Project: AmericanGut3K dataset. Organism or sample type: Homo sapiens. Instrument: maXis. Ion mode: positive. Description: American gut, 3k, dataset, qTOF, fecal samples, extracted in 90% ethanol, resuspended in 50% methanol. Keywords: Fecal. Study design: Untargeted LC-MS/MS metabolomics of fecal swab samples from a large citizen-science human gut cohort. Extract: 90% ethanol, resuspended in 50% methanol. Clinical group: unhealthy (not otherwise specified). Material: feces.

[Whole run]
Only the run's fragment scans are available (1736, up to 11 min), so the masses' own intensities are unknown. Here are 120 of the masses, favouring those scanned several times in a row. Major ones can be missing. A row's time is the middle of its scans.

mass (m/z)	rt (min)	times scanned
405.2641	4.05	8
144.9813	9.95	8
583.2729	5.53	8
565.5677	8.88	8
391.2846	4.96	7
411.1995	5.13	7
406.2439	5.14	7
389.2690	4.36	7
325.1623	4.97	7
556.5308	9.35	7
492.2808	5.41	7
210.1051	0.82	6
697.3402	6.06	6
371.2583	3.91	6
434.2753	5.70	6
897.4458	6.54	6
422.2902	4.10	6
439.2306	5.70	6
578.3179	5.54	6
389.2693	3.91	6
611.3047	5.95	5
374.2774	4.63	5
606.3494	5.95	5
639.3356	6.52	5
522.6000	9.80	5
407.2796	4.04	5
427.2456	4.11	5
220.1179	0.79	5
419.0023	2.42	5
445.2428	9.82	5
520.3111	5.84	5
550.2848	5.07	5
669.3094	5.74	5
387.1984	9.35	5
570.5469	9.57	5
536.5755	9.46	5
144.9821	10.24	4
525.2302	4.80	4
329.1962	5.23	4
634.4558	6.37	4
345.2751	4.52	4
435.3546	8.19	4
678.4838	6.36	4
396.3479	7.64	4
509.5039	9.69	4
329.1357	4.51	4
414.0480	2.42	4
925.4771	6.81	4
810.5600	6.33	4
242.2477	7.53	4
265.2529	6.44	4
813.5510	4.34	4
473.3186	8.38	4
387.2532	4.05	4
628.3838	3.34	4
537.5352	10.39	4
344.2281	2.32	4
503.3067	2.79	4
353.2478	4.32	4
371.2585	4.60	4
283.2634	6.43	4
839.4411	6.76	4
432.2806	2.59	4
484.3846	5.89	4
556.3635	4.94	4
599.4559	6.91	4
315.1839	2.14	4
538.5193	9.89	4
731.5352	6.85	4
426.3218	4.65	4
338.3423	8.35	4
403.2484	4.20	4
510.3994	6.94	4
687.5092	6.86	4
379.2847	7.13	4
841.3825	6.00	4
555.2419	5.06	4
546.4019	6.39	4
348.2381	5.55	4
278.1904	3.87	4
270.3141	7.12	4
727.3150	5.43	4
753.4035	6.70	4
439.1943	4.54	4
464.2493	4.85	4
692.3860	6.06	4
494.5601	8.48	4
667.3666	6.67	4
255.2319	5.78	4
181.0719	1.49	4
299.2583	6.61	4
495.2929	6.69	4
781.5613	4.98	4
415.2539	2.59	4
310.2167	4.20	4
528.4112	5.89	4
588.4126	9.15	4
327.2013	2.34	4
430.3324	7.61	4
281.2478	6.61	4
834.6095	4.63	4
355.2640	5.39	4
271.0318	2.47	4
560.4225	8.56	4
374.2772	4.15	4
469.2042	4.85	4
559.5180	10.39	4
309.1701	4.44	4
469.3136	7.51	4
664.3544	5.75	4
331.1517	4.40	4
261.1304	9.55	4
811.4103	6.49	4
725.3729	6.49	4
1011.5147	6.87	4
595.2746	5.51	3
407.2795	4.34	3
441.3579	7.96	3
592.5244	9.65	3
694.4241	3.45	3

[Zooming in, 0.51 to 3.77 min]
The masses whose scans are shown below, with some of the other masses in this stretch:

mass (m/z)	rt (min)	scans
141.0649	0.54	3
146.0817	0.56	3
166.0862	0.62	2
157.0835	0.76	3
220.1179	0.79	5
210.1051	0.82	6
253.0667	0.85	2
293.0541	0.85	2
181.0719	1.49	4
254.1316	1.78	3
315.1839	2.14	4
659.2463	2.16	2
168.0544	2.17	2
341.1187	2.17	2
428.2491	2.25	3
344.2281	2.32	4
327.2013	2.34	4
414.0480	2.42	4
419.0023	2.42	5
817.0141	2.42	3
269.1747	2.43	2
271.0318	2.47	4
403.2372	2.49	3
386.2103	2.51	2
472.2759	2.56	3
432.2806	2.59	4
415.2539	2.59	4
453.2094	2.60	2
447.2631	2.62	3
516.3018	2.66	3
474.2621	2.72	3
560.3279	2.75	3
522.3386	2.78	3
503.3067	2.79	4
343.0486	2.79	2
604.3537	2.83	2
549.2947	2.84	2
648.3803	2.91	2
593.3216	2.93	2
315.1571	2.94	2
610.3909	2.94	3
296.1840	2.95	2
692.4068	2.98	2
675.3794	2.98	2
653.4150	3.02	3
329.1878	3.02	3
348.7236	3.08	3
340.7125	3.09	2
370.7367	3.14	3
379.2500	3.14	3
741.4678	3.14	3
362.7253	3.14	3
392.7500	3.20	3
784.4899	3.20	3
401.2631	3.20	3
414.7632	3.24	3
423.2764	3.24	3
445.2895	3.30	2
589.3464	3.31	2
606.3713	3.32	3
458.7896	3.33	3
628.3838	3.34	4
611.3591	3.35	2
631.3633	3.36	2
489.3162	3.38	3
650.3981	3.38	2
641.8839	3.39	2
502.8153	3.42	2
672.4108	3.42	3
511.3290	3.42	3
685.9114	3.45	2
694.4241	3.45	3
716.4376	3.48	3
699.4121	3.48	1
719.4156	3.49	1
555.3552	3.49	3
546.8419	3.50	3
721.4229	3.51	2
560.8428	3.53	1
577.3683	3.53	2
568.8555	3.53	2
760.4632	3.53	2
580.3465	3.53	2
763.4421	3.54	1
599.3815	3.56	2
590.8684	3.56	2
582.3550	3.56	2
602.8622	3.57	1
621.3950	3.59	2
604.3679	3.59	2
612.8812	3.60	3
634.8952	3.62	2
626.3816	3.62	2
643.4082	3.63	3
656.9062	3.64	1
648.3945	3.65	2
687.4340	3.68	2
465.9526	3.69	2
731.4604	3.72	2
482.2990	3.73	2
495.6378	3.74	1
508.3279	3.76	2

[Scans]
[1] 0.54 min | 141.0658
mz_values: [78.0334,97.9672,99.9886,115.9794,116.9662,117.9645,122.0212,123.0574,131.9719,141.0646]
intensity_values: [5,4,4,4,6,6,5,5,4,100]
Tentative composition C6H9N2O2+.

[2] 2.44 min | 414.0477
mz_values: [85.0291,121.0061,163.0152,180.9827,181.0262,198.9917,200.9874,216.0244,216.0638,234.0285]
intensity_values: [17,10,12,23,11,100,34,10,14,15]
Likely Sucralose, OCC1OC(OC2(CCl)OC(CCl)C(O)C2O)C(O)C(O)C1Cl or a close isomer (C12H19Cl3O8, [M+NH4]+). Estimated probability 0.76. Class: Organooxygen compounds.
Assigned peaks: m/z 85.0291 C4H5O2+; m/z 163.0152 C6H8ClO3+; m/z 181.0262 C6H10ClO4+; m/z 198.9917 C6H9Cl2O3+; m/z 200.9874 C9H7Cl2O+; m/z 216.0638 C6H15ClNO5+; m/z 234.0285 C6H14Cl2NO4+
Structure candidates for C12H19Cl3O8 [M+NH4]+, most likely first: Sucralose, OCC1OC(OC2(CCl)OC(CCl)C(O)C2O)C(O)C(O)C1Cl: 36%; OCC1OC(CCl)(OC2OC(CCl)C(Cl)C(O)C2O)C(O)C1O: 11%; OC1C(CCl)OC(OC2(CCl)OC(CCl)C(O)C2O)C(O)C1O: 11%; not listed: 42%

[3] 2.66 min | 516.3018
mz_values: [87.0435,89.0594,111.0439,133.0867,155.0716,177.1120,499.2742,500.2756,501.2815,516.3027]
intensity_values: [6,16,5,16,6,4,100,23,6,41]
C22H46NO12+; most likely C22H42O12 as [M+NH4]+. No structure assigned. Estimated probability 0.82.
Assigned peaks: m/z 87.0435 C4H7O2+; m/z 89.0594 C4H9O2+; m/z 111.0439 C6H7O2+; m/z 133.0867 C6H13O3+; m/z 177.1120 C8H17O4+; m/z 499.2742 C22H43O12+; m/z 516.3027 C22H46NO12+ precursor
Structure candidates for C22H42O12 [M+NH4]+, most likely first: OCCOCCOCCOCCOC1COC2C(OCCOCCOCCOCCO)COC12: 46%; O=C(CCCCC(=O)OCCOCCOCCOCCO)OCCOCCOCCOCCO: 7%; not listed: 47%

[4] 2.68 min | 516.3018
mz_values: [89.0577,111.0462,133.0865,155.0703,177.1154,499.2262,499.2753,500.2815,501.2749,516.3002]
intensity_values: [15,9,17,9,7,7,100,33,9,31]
C22H46NO12+; most likely C22H42O12 as [M+NH4]+. No structure assigned. Estimated probability 0.78.
Assigned peaks: m/z 133.0865 C6H13O3+; m/z 155.0703 C8H11O3+; m/z 499.2753 C22H43O12+; m/z 516.3002 C22H46NO12+ precursor
Structure candidates for C22H42O12 [M+NH4]+, most likely first: OCCOCCOCCOCCOC1COC2C(OCCOCCOCCOCCO)COC12: 46%; O=C(CCCCC(=O)OCCOCCOCCOCCO)OCCOCCOCCOCCO: 7%; not listed: 47%

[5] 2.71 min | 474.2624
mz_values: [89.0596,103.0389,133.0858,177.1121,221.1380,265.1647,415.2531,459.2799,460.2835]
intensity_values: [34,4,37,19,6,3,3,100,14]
Fragments with one fitting formula: 133.0858 C6H13O3+, 89.0596 C4H9O2+.

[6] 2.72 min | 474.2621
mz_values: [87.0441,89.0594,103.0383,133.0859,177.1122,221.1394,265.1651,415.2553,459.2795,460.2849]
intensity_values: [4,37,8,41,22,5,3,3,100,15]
Fragments with one fitting formula: 133.0859 C6H13O3+, 89.0594 C4H9O2+.

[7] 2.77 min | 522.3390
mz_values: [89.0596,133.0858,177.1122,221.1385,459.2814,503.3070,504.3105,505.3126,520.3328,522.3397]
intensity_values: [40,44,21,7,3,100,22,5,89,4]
Fragments with one fitting formula: 133.0858 C6H13O3+, 89.0596 C4H9O2+.

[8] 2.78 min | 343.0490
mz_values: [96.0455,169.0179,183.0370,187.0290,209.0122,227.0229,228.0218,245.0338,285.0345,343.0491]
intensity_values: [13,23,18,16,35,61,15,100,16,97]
Candidate ion formulas, none certain: C14H13ClFN2O5+ 0.27.

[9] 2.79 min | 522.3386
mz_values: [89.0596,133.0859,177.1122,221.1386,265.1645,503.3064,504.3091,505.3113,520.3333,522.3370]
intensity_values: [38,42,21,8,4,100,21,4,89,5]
Fragments with one fitting formula: 133.0859 C6H13O3+, 89.0596 C4H9O2+.

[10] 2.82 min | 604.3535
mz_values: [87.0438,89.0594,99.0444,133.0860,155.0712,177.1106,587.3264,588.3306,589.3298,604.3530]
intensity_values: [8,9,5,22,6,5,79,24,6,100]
C26H54NO14+; most likely C26H50O14 as [M+NH4]+. No structure assigned. Estimated probability 0.93.
Assigned peaks: m/z 87.0438 C4H7O2+; m/z 89.0594 C4H9O2+; m/z 99.0444 C5H7O2+; m/z 133.0860 C6H13O3+; m/z 587.3264 C26H51O14+; m/z 604.3530 C26H54NO14+ precursor

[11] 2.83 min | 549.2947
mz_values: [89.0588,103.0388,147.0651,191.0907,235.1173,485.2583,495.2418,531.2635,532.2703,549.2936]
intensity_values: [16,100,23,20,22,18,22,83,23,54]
Fragments with one fitting formula: 147.0651 C6H11O4+, 103.0388 C4H7O3+.

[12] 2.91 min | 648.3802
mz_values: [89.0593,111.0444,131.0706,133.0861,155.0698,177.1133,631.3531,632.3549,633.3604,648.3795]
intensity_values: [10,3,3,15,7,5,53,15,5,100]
C28H58NO15+; most likely C28H54O15 as [M+NH4]+. No structure assigned. Estimated probability 0.94.
Assigned peaks: m/z 89.0593 C4H9O2+; m/z 111.0444 C6H7O2+; m/z 131.0706 C6H11O3+; m/z 133.0861 C6H13O3+; m/z 155.0698 C8H11O3+; m/z 631.3531 C28H55O15+; m/z 648.3795 C28H58NO15+ precursor
Structure candidates for C28H54O15 [M+NH4]+, most likely first: OCCOCCOCCOCCOCCOCCOC1COC2C(OCCOCCOCCOCCOCCO)COC12 (in silico): 8%; O=C(O)CCCCC(=O)OCCOCCOCCOCCOCCOCCOCCOCCOCCOCCOCCO: 5%; not listed: 87%

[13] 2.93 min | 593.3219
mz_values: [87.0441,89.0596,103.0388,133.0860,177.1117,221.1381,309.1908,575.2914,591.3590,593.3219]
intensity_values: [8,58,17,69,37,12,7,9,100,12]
Fragments with one fitting formula: 133.0860 C6H13O3+, 103.0388 C4H7O3+, 89.0596 C4H9O2+, 87.0441 C4H7O2+.

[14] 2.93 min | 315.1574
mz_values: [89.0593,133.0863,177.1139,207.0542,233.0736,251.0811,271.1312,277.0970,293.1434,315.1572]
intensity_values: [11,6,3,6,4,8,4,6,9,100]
Fragments with one fitting formula: 133.0863 C6H13O3+, 89.0593 C4H9O2+.

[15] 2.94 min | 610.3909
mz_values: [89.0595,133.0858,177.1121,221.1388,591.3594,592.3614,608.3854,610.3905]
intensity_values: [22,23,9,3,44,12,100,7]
Fragments with one fitting formula: 133.0858 C6H13O3+, 89.0595 C4H9O2+.

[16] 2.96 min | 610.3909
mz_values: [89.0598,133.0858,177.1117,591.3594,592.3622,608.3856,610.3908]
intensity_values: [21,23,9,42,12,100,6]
Fragments with one fitting formula: 133.0858 C6H13O3+, 89.0598 C4H9O2+.

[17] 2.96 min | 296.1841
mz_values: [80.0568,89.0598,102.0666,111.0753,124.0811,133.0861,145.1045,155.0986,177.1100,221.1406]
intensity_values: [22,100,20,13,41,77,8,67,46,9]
Fragments with one fitting formula: 133.0861 C6H13O3+, 89.0598 C4H9O2+.

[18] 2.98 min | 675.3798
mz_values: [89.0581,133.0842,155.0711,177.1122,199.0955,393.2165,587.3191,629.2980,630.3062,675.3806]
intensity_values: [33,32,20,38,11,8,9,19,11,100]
Tentative composition C30H59O16+. A better scan would help confirm this.

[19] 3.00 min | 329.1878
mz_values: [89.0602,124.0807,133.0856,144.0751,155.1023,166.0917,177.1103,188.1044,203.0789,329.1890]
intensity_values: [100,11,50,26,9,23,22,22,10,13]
Fragments with one fitting formula: 133.0856 C6H13O3+.

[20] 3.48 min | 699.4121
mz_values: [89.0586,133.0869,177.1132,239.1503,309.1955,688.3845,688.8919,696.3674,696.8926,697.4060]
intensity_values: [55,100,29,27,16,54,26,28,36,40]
Tentative composition C40H59O10+. This spectrum alone may not be enough to confirm it.

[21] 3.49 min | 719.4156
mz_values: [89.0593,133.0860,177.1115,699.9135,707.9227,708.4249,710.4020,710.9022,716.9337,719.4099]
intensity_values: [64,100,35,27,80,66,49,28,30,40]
Fragments with one fitting formula: 133.0860 C6H13O3+, 89.0593 C4H9O2+.

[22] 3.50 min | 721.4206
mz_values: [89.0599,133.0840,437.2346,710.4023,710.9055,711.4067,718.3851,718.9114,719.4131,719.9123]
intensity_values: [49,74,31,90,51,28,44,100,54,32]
Fragments with one fitting formula: 89.0599 C4H9O2+.

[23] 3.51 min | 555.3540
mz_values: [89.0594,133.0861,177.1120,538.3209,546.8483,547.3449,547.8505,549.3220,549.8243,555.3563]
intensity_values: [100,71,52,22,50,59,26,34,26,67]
Fragments with one fitting formula: 133.0861 C6H13O3+, 89.0594 C4H9O2+.

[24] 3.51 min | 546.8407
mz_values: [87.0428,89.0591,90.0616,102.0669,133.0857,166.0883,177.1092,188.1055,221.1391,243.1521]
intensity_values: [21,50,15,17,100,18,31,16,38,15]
Fragments with one fitting formula: 133.0857 C6H13O3+.

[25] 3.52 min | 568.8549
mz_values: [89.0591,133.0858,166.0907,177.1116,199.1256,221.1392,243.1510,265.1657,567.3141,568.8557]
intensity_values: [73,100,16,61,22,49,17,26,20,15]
Fragments with one fitting formula: 133.0858 C6H13O3+.

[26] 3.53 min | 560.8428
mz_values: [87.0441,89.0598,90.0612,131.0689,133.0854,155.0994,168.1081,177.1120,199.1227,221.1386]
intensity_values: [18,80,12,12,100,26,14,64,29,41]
Fragments with one fitting formula: 133.0854 C6H13O3+, 89.0598 C4H9O2+, 87.0441 C4H7O2+.

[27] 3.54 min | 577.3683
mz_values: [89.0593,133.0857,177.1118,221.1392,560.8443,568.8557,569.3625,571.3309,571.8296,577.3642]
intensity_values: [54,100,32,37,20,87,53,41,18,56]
Fragments with one fitting formula: 133.0857 C6H13O3+, 89.0593 C4H9O2+.

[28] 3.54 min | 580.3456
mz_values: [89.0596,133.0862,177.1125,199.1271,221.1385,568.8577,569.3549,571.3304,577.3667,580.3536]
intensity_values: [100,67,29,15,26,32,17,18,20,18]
Fragments with one fitting formula: 133.0862 C6H13O3+, 89.0596 C4H9O2+.

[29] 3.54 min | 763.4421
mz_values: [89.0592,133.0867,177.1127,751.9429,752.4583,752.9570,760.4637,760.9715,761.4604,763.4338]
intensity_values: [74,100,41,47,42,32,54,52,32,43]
Fragments with one fitting formula: 89.0592 C4H9O2+.

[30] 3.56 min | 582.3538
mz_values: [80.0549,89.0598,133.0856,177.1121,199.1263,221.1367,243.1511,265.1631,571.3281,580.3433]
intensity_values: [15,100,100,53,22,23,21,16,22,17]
Fragments with one fitting formula: 133.0856 C6H13O3+, 89.0598 C4H9O2+.

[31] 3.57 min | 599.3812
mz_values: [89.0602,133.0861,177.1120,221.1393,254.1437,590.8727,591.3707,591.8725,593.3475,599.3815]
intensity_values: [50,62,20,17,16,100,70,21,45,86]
Fragments with one fitting formula: 133.0861 C6H13O3+.

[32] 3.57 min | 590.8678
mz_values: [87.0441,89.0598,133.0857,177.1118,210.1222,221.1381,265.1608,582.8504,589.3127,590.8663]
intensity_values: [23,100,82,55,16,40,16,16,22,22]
Fragments with one fitting formula: 133.0857 C6H13O3+, 89.0598 C4H9O2+, 87.0441 C4H7O2+.

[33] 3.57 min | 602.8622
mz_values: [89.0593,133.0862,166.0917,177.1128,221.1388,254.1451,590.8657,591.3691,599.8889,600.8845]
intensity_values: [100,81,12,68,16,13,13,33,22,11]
Fragments with one fitting formula: 133.0862 C6H13O3+, 89.0593 C4H9O2+.

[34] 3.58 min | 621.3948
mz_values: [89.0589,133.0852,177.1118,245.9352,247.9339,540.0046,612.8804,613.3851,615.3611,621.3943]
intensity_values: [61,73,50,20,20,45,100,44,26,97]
Tentative composition C30H57N2O11+. Another ion of the same compound would help confirm this. Some main peaks are unassigned, so the spectrum may be mixed.

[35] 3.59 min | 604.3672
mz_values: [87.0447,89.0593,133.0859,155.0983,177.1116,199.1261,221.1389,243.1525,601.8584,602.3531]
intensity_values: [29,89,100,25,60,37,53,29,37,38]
Tentative composition C30H54NO11+. A better scan would help confirm this. Estimated probability 0.82.
Assigned peaks: m/z 87.0447 C4H7O2+; m/z 89.0593 C4H9O2+; m/z 133.0859 C6H13O3+; m/z 177.1116 C8H17O4+; m/z 221.1389 C10H21O5+

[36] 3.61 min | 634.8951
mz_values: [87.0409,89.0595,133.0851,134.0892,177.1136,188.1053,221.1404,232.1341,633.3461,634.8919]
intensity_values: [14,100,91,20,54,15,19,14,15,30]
Fragments with one fitting formula: 89.0595 C4H9O2+.

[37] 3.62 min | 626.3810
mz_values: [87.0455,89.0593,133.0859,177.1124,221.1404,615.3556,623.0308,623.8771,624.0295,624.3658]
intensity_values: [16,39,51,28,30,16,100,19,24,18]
Fragments with one fitting formula: 133.0859 C6H13O3+, 89.0593 C4H9O2+.

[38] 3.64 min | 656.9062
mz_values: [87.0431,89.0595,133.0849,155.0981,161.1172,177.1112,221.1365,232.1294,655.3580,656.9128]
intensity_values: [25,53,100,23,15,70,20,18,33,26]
Fragments with one fitting formula: 161.1172 C8H17O3+, 89.0595 C4H9O2+.

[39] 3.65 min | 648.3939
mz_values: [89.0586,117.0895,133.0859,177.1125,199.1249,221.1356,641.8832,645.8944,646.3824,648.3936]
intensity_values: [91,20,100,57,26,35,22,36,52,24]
Tentative composition C32H58NO12+. A better scan would help confirm this.

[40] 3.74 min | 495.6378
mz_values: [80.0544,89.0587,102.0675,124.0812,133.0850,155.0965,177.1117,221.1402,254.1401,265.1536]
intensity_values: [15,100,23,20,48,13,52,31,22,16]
No confident match or formula.

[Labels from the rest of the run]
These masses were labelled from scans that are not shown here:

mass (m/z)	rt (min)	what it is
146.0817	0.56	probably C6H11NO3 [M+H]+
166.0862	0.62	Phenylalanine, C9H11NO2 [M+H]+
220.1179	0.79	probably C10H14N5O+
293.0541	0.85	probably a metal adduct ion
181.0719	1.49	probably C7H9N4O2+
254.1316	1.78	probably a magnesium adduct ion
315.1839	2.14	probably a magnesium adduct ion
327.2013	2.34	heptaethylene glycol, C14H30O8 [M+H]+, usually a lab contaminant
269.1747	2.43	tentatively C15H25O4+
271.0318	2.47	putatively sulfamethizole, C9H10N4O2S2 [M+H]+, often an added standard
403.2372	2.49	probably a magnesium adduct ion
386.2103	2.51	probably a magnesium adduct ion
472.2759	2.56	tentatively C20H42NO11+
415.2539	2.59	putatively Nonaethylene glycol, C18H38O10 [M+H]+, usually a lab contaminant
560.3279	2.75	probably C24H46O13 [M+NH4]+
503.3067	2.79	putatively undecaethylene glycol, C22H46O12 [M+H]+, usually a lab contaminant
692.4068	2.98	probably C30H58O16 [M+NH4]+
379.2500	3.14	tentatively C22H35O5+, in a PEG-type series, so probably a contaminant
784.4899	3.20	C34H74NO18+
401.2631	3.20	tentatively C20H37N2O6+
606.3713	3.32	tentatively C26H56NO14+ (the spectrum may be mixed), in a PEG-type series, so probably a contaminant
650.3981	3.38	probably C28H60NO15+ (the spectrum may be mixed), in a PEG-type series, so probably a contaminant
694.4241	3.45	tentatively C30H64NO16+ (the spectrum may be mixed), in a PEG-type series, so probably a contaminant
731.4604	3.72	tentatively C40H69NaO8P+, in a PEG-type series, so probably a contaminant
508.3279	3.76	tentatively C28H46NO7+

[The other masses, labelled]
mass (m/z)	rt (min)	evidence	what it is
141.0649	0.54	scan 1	tentatively C6H9N2O2+
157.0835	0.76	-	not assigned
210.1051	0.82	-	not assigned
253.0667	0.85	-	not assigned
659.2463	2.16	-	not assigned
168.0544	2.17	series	probably an ethoxylated polymer, one of a series with steps of C2H4O
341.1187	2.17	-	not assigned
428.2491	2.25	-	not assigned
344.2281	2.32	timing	probably [M+NH4]+ of the molecule that gives 327.2013 (heptaethylene glycol), usually a lab contaminant
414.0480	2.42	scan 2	likely Sucralose or an isomer, C12H19Cl3O8 [M+NH4]+
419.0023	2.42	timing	probably [M+Na]+ of the molecule that gives 414.0480 (likely Sucralose or an isomer)
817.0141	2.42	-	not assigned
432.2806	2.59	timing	probably [M+NH4]+ of the molecule that gives 415.2539 (putatively Nonaethylene glycol), usually a lab contaminant
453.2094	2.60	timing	probably [M+K]+ of the molecule that gives 415.2539 (putatively Nonaethylene glycol), usually a lab contaminant
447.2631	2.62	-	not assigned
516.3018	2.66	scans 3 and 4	probably C22H42O12 [M+NH4]+
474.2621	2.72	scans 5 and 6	not assigned
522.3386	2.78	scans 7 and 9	not assigned
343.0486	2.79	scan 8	not assigned
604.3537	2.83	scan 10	probably C26H50O14 [M+NH4]+
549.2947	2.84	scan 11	not assigned
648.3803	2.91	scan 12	probably C28H54O15 [M+NH4]+
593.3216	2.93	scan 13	not assigned
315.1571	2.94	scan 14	not assigned
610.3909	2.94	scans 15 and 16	not assigned
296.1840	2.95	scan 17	not assigned
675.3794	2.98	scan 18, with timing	probably [M+H]+ of the molecule that gives 692.4068 (C30H58O16)
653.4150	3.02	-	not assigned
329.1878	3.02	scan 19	not assigned
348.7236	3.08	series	probably an ethoxylated polymer, one of a series with steps of C2H4O
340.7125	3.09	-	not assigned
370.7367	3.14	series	probably an ethoxylated polymer, one of a series with steps of C2H4O
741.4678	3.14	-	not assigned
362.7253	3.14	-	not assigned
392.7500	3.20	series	probably an ethoxylated polymer, one of a series with steps of C2H4O
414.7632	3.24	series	probably an ethoxylated polymer, one of a series with steps of C2H4O
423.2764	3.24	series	probably an ethoxylated polymer, one of a series with steps of C2H4O
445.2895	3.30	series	probably an ethoxylated polymer, one of a series with steps of C2H4O
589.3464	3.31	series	probably an ethoxylated polymer, one of a series with steps of C2H4O
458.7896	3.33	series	probably an ethoxylated polymer, one of a series with steps of C2H4O
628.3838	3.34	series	probably an ethoxylated polymer, one of a series with steps of C2H4O
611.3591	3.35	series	probably an ethoxylated polymer, one of a series with steps of C2H4O
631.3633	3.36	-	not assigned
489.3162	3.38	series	probably an ethoxylated polymer, one of a series with steps of C2H4O
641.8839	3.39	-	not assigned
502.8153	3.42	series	probably an ethoxylated polymer, one of a series with steps of C2H4O
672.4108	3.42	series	probably an ethoxylated polymer, one of a series with steps of C2H4O
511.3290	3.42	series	probably an ethoxylated polymer, one of a series with steps of C2H4O
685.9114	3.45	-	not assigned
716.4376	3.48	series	probably an ethoxylated polymer, one of a series with steps of C2H4O
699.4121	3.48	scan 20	tentatively C40H59O10+
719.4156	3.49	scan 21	not assigned
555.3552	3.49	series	probably an ethoxylated polymer, one of a series with steps of C2H4O
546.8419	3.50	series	probably an ethoxylated polymer, one of a series with steps of C2H4O
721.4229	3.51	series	probably an ethoxylated polymer, one of a series with steps of C2H4O
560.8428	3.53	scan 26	not assigned
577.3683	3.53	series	probably an ethoxylated polymer, one of a series with steps of C2H4O
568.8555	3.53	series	probably an ethoxylated polymer, one of a series with steps of C2H4O
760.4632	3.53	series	probably an ethoxylated polymer, one of a series with steps of C2H4O
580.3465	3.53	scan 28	not assigned
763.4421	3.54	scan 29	not assigned
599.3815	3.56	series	probably an ethoxylated polymer, one of a series with steps of C2H4O
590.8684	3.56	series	probably an ethoxylated polymer, one of a series with steps of C2H4O
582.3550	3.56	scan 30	not assigned
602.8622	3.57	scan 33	not assigned
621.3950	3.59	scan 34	tentatively C30H57N2O11+ (the spectrum may be mixed)
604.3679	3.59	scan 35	tentatively C30H54NO11+
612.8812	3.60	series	probably an ethoxylated polymer, one of a series with steps of C2H4O
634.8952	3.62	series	probably an ethoxylated polymer, one of a series with steps of C2H4O
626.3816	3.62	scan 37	not assigned
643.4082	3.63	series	probably an ethoxylated polymer, one of a series with steps of C2H4O
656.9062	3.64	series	probably an ethoxylated polymer, one of a series with steps of C2H4O
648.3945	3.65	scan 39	tentatively C32H58NO12+
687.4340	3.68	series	probably an ethoxylated polymer, one of a series with steps of C2H4O
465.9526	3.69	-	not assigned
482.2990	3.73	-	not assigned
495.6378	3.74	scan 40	not assigned

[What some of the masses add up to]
- At 2.34 min, 2 masses probably come from one molecule, heptaethylene glycol (C14H30O8), usually a lab contaminant: 327.2013 [M+H]+ and 344.2281 [M+NH4]+.
- At 2.42 min, 2 masses probably come from one molecule, likely Sucralose or an isomer (C12H19Cl3O8): 414.0480 [M+NH4]+ and 419.0023 [M+Na]+.
- At 2.59 min, 3 masses probably come from one molecule, putatively Nonaethylene glycol (C18H38O10), usually a lab contaminant: 415.2539 [M+H]+, 432.2806 [M+NH4]+ and 453.2094 [M+K]+.
- At 2.98 min, 2 masses probably come from one molecule, C30H58O16: 692.4068 [M+NH4]+ and 675.3794 [M+H]+.